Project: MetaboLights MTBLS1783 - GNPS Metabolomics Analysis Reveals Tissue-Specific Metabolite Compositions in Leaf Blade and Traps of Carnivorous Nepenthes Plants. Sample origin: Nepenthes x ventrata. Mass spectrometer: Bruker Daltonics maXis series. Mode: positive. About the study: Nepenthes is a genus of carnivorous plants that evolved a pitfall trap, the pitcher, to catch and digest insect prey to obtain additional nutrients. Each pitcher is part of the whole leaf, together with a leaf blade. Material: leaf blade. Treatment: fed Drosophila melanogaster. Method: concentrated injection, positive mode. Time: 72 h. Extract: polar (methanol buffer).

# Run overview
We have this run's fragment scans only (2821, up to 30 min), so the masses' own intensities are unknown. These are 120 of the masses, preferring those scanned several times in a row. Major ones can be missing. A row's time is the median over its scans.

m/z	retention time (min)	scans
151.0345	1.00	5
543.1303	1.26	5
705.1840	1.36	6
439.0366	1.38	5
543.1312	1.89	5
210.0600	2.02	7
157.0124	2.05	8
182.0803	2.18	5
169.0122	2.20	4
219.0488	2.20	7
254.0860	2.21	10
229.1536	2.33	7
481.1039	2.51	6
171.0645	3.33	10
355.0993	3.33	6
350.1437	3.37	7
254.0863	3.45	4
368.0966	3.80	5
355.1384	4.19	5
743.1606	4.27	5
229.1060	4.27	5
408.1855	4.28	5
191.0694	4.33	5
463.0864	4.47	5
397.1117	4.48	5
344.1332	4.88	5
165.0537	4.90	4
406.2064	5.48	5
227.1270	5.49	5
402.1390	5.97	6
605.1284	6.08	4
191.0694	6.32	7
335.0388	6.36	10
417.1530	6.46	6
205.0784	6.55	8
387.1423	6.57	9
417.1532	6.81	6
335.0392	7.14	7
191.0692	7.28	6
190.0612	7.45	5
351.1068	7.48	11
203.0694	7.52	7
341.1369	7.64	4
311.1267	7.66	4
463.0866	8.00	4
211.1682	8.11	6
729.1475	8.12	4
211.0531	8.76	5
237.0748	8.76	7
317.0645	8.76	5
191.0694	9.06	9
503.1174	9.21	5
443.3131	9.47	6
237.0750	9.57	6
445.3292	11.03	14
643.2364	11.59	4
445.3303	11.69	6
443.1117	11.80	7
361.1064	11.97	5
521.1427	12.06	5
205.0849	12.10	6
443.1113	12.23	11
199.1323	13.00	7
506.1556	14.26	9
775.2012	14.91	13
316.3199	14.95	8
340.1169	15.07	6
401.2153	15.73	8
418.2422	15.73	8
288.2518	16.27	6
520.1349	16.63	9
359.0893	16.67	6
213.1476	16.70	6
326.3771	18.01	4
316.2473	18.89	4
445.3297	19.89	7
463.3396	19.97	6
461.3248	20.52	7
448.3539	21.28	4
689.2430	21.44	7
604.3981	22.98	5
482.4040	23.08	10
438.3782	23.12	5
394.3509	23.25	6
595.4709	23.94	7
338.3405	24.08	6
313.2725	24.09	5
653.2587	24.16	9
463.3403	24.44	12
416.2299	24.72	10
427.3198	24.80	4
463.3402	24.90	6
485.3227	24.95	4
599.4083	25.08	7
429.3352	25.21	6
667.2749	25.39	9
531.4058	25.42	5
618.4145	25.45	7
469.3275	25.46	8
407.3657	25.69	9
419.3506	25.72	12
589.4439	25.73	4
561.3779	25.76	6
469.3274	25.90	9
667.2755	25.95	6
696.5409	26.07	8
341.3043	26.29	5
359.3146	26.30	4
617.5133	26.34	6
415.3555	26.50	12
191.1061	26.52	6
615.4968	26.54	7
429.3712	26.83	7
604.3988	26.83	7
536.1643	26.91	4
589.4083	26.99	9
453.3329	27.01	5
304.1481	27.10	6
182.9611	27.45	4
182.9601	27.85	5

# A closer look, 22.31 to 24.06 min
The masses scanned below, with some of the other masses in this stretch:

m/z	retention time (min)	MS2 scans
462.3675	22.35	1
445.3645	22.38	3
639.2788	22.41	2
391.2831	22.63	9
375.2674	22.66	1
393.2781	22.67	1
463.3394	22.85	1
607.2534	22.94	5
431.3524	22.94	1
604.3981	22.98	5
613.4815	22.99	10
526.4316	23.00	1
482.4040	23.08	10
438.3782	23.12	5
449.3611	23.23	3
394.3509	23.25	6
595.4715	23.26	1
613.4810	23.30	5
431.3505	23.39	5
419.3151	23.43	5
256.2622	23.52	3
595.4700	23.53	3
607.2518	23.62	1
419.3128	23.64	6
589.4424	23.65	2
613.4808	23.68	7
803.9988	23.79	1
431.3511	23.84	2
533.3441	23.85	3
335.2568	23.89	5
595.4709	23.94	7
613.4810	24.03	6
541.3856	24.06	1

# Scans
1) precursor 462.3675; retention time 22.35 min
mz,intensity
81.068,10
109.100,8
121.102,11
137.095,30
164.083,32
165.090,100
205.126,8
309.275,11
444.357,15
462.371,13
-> Ranked ion formulas (unconfirmed): C27H48N3O3+ 0.80; C25H53NO4P+ 0.20. The first would be C27H47N3O3 as [M+H]+. Losses from the precursor: H2O to 444.357.

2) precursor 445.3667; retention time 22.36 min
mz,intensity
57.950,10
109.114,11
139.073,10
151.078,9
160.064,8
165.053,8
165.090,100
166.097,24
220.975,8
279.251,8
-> Best ion formula, uncertain: C29H49O3+. Confidence 0.81.

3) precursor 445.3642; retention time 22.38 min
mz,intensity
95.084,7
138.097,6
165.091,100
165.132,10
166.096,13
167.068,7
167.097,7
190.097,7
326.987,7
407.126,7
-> Composition C29H49O3+; not identified further. A better scan would help confirm this. Confidence 0.92.

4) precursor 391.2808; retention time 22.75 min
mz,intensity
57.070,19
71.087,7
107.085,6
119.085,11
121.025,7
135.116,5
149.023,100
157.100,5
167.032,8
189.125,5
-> Assigned ions: 149.023 C8H5O3+, 57.070 C4H9+. Best ion formula, uncertain: C24H39O4+. Confidence 0.69.

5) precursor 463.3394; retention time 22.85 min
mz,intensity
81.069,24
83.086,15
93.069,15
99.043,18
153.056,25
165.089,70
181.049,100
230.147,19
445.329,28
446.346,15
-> Fragments: 445.329 C28H45O4+, 181.049 C9H9O4+, 99.043 C5H7O2+, 93.069 C7H9+, 83.086 C6H11+, 81.069 C6H9+. Composition C28H47O5+; not identified further.

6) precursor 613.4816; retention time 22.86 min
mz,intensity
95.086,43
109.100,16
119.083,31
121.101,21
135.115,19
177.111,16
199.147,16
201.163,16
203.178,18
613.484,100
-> Fragment formulas: 121.101 C9H13+, 95.086 C7H11+. Best ion formula, uncertain: C39H65O5+.

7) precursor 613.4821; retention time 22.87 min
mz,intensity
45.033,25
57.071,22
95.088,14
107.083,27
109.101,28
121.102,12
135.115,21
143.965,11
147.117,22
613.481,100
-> Composition C39H65O5+; not identified further. A better scan would help confirm this.

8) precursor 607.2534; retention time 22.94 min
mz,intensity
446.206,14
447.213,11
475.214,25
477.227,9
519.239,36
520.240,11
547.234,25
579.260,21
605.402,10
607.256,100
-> Best ion formula, uncertain: C35H35N4O6+. Confidence 0.58.

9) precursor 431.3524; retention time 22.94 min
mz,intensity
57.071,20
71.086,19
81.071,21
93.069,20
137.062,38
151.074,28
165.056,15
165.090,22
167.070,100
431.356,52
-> By mass alone: 93.069 C7H9+, 71.086 C5H11+.

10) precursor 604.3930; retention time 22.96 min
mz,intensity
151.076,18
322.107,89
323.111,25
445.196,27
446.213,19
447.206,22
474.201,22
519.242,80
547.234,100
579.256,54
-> No annotation.

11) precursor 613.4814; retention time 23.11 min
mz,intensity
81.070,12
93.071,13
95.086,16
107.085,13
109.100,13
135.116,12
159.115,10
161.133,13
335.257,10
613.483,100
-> Best ion formula, uncertain: C39H65O5+.

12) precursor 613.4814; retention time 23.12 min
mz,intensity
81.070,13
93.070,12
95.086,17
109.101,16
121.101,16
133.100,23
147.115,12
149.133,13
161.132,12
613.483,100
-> Assigned ions: 133.100 C10H13+, 121.101 C9H13+, 109.101 C8H13+, 95.086 C7H11+. Ion C39H65O5+, likely [M+H]+ of C39H64O5; structure open. Confidence 0.93. Class: Glycerolipids.

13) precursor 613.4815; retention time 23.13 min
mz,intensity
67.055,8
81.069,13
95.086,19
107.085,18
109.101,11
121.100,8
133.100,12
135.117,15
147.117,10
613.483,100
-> Assigned ions: 135.117 C10H15+, 107.085 C8H11+, 95.086 C7H11+. Ion C39H65O5+, likely [M+H]+ of C39H64O5; structure open. Confidence 0.94.

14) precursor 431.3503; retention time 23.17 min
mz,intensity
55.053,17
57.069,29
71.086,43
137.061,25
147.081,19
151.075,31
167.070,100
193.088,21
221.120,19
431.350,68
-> Peaks explained: 167.070 C9H11O3+, 151.075 C9H11O2+, 71.086 C5H11+. Composition C28H47O3+; not identified further. Confidence 0.96.

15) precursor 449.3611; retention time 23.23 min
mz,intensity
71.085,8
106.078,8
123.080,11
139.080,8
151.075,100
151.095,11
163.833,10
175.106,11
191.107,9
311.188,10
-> Fragments: 191.107 C12H15O2+, 151.095 C6H15O4+, 151.075 C9H11O2+, 123.080 C8H11O+. Composition C28H49O4+; not identified further. Confidence 0.94.

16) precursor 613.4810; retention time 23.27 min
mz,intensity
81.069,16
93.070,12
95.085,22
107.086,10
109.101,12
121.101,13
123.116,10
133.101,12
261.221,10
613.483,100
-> Assigned ions: 95.085 C7H11+, 81.069 C6H9+. Ion C39H65O5+, likely [M+H]+ of C39H64O5; structure open. Confidence 0.93. Class: Glycerolipids.

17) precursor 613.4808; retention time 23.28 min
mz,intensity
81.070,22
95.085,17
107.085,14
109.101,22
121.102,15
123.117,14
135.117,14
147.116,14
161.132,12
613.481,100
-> Assigned product ions: 109.101 C8H13+, 81.070 C6H9+. Ion C39H65O5+, likely [M+H]+ of C39H64O5; structure open. Confidence 0.94.

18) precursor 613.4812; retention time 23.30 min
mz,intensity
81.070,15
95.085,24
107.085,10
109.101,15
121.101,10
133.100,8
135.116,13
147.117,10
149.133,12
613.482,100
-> Fragment formulas: 109.101 C8H13+, 95.085 C7H11+, 81.070 C6H9+. Ion C39H65O5+, likely [M+H]+ of C39H64O5; structure open. Confidence 0.95. Class: Glycerolipids.

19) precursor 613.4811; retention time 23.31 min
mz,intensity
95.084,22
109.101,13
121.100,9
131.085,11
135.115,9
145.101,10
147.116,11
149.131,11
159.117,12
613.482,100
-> Assigned product ions: 109.101 C8H13+, 95.084 C7H11+. Ion C39H65O5+, likely [M+H]+ of C39H64O5; structure open. Confidence 0.94.

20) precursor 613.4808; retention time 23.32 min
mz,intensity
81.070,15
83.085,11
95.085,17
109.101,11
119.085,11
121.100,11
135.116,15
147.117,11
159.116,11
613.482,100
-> Fragment formulas: 159.116 C12H15+, 135.116 C10H15+, 119.085 C9H11+, 109.101 C8H13+, 95.085 C7H11+, 81.070 C6H9+. Ion C39H65O5+, likely [M+H]+ of C39H64O5; structure open. Confidence 0.95. Class: Glycerolipids.

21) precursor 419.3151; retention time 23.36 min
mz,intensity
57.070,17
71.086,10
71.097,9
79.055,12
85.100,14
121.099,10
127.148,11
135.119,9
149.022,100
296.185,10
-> Composition C26H43O4+; not identified further. Confidence 0.99. Class: Benzene and substituted derivatives.
Candidates for C26H42O4 [M+H]+, with the chance of each:
- Diisononyl phthalate, CC(C)CCCCCCOC(=O)c1ccccc1C(=O)OCCCCCCC(C)C 8%
- Octyl decyl phthalate, CCCCCCCCCCOC(=O)c1ccccc1C(=O)OCCCCCCCC 4%
- other 88%

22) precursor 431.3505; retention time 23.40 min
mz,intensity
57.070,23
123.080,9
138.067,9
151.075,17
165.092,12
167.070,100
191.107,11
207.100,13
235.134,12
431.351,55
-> Peaks explained: 207.100 C12H15O3+, 191.107 C12H15O2+, 167.070 C9H11O3+, 151.075 C9H11O2+, 123.080 C8H11O+, 57.070 C4H9+. Composition C28H47O3+; not identified further. Confidence 0.94.

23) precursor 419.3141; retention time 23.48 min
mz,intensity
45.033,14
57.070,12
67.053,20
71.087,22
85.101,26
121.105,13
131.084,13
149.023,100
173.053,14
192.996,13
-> Assigned product ions: 149.023 C8H5O3+, 131.084 C10H11+, 85.101 C6H13+, 57.070 C4H9+, 45.033 C2H5O+. Composition C26H43O4+; not identified further. Confidence 1.00.
Candidates for C26H42O4 [M+H]+, with the chance of each:
- Diisononyl phthalate, CC(C)CCCCCCOC(=O)c1ccccc1C(=O)OCCCCCCC(C)C 9%
- Octyl decyl phthalate, CCCCCCCCCCOC(=O)c1ccccc1C(=O)OCCCCCCCC 6%
- other 85%

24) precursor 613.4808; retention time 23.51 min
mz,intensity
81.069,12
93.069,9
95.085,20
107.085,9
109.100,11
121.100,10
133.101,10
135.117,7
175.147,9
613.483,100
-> Fragments: 133.101 C10H13+, 121.100 C9H13+, 109.100 C8H13+, 95.085 C7H11+, 93.069 C7H9+, 81.069 C6H9+. Composition C39H65O5+; not identified further. Confidence 1.00.

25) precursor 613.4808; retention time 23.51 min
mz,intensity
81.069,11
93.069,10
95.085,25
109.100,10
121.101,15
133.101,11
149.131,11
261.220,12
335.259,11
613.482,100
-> Assigned ions: 261.220 C18H29O+, 121.101 C9H13+, 95.085 C7H11+. Composition C39H65O5+; not identified further. Confidence 1.00.

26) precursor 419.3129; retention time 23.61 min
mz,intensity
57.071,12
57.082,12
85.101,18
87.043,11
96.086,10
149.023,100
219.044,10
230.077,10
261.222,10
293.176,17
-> Peaks explained: 149.023 C8H5O3+, 87.043 C4H7O2+, 85.101 C6H13+. Composition C26H43O4+; not identified further. Confidence 0.98.
Candidates for C26H42O4 [M+H]+, with the chance of each:
- Diisononyl phthalate, CC(C)CCCCCCOC(=O)c1ccccc1C(=O)OCCCCCCC(C)C 25%
- bis(4,5-dimethylheptyl) benzene-1,2-dicarboxylate, CCC(C)C(C)CCCOC(=O)c1ccccc1C(=O)OCCCC(C)C(C)CC 5%
- Dinonyl phthalate, CCCCCCCCCOC(=O)c1ccccc1C(=O)OCCCCCCCCC 3%
- other 67%

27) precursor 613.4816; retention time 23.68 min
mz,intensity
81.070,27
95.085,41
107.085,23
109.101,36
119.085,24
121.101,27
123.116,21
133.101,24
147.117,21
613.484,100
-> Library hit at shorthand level: DG 36:6 | C39H64O5 | [M+H]+. Only the total of carbons and double bonds is known.

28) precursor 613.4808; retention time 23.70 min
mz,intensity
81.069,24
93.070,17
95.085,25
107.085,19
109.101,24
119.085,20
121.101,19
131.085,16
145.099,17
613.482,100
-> Assigned product ions: 109.101 C8H13+, 95.085 C7H11+. Composition C39H65O5+; not identified further. Confidence 1.00.

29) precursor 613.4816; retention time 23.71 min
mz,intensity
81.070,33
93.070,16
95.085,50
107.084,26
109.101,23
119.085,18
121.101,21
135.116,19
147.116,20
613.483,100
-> Assigned product ions: 107.084 C8H11+, 95.085 C7H11+, 81.070 C6H9+. Composition C39H65O5+; not identified further. Confidence 1.00.

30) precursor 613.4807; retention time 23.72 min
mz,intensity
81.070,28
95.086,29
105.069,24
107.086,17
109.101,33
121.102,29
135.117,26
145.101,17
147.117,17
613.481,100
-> Fragment formulas: 121.102 C9H13+, 109.101 C8H13+. Composition C39H65O5+; not identified further. Confidence 1.00.

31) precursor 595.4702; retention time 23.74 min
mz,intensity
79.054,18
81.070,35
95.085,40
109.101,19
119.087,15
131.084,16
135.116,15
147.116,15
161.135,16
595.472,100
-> Peaks explained: 135.116 C10H15+, 131.084 C10H11+, 109.101 C8H13+, 95.085 C7H11+, 81.070 C6H9+, 79.054 C6H7+. Composition C39H63O4+; not identified further. Confidence 0.97.

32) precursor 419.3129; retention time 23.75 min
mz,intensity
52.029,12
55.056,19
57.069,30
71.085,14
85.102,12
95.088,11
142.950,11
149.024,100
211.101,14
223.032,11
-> Fragments: 149.024 C8H5O3+, 71.085 C5H11+, 57.069 C4H9+. Composition C26H43O4+; not identified further. Confidence 0.98.
Candidates for C26H42O4 [M+H]+, with the chance of each:
- Diisononyl phthalate, CC(C)CCCCCCOC(=O)c1ccccc1C(=O)OCCCCCCC(C)C 10%
- Octyl decyl phthalate, CCCCCCCCCCOC(=O)c1ccccc1C(=O)OCCCCCCCC 4%
- other 86%

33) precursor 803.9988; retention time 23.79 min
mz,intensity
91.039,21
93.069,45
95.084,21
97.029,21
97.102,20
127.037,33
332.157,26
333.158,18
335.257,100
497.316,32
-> By mass alone: 93.069 C7H9+, 91.039 C3H7O3+.

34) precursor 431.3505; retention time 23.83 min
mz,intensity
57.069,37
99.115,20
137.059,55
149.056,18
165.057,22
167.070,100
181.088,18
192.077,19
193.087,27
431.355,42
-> Assigned ions: 167.070 C9H11O3+, 137.059 C8H9O2+, 57.069 C4H9+. Composition C28H47O3+; not identified further. Confidence 0.95.

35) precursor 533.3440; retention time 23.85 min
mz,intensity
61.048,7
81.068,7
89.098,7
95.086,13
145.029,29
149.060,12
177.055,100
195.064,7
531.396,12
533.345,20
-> Fragments: 195.064 C10H11O4+, 177.055 C10H9O3+, 149.060 C9H9O2+, 145.029 C9H5O2+, 95.086 C7H11+. Best ion formula, uncertain: C31H49O7+. Confidence 0.63.

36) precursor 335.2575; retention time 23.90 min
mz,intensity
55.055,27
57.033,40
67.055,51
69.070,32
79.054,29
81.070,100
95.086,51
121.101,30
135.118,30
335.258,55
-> Fragment formulas: 95.086 C7H11+, 81.070 C6H9+, 67.055 C5H7+. Composition C21H35O3+; not identified further. Confidence 1.00.

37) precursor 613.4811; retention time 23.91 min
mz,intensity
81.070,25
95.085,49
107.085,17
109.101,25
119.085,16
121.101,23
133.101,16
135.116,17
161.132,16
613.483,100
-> Peaks explained: 109.101 C8H13+, 95.085 C7H11+, 81.070 C6H9+. Composition C39H65O5+; not identified further. Confidence 1.00.

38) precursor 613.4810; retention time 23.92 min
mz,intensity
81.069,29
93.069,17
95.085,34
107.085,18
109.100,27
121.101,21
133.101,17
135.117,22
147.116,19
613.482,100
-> Fragments: 135.117 C10H15+, 109.100 C8H13+, 95.085 C7H11+, 81.069 C6H9+. Composition C39H65O5+; not identified further. Confidence 1.00. Class: Glycerolipids.

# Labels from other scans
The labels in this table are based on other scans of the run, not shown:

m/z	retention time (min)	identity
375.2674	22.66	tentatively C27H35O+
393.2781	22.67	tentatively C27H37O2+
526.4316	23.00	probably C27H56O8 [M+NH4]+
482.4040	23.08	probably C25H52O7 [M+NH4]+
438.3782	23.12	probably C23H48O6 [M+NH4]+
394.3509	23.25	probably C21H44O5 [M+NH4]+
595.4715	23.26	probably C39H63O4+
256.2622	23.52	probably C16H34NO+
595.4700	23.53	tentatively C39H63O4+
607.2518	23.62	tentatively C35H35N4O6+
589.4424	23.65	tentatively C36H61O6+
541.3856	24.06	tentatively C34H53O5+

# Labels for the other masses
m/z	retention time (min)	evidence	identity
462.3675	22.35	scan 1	unknown
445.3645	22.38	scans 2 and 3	tentatively C29H49O3+
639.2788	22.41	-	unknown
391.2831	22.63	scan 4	tentatively C24H39O4+
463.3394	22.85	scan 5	probably C28H47O5+
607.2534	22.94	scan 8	tentatively C35H35N4O6+
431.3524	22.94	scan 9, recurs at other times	unknown (perhaps background, or a peak's tail)
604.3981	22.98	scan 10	unknown
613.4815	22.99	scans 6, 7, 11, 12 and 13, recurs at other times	probably C39H64O5 [M+H]+ (perhaps background, or a peak's tail)
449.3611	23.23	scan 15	C28H49O4+
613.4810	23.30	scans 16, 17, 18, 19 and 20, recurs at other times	probably C39H64O5 [M+H]+ (perhaps background, or a peak's tail)
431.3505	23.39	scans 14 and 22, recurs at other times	C28H47O3+ (perhaps background, or a peak's tail)
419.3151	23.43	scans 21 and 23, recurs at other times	C26H43O4+ (perhaps background, or a peak's tail)
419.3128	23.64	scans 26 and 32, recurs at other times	C26H43O4+ (perhaps background, or a peak's tail)
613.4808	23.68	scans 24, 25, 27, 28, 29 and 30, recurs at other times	putatively DG 36:6, C39H64O5 [M+H]+ (perhaps background, or a peak's tail)
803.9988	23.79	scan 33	unknown
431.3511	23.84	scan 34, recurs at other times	C28H47O3+ (perhaps background, or a peak's tail)
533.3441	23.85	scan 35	tentatively C31H49O7+
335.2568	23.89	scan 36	C21H35O3+
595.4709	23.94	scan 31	C39H63O4+
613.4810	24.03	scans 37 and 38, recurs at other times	C39H65O5+ (perhaps background, or a peak's tail)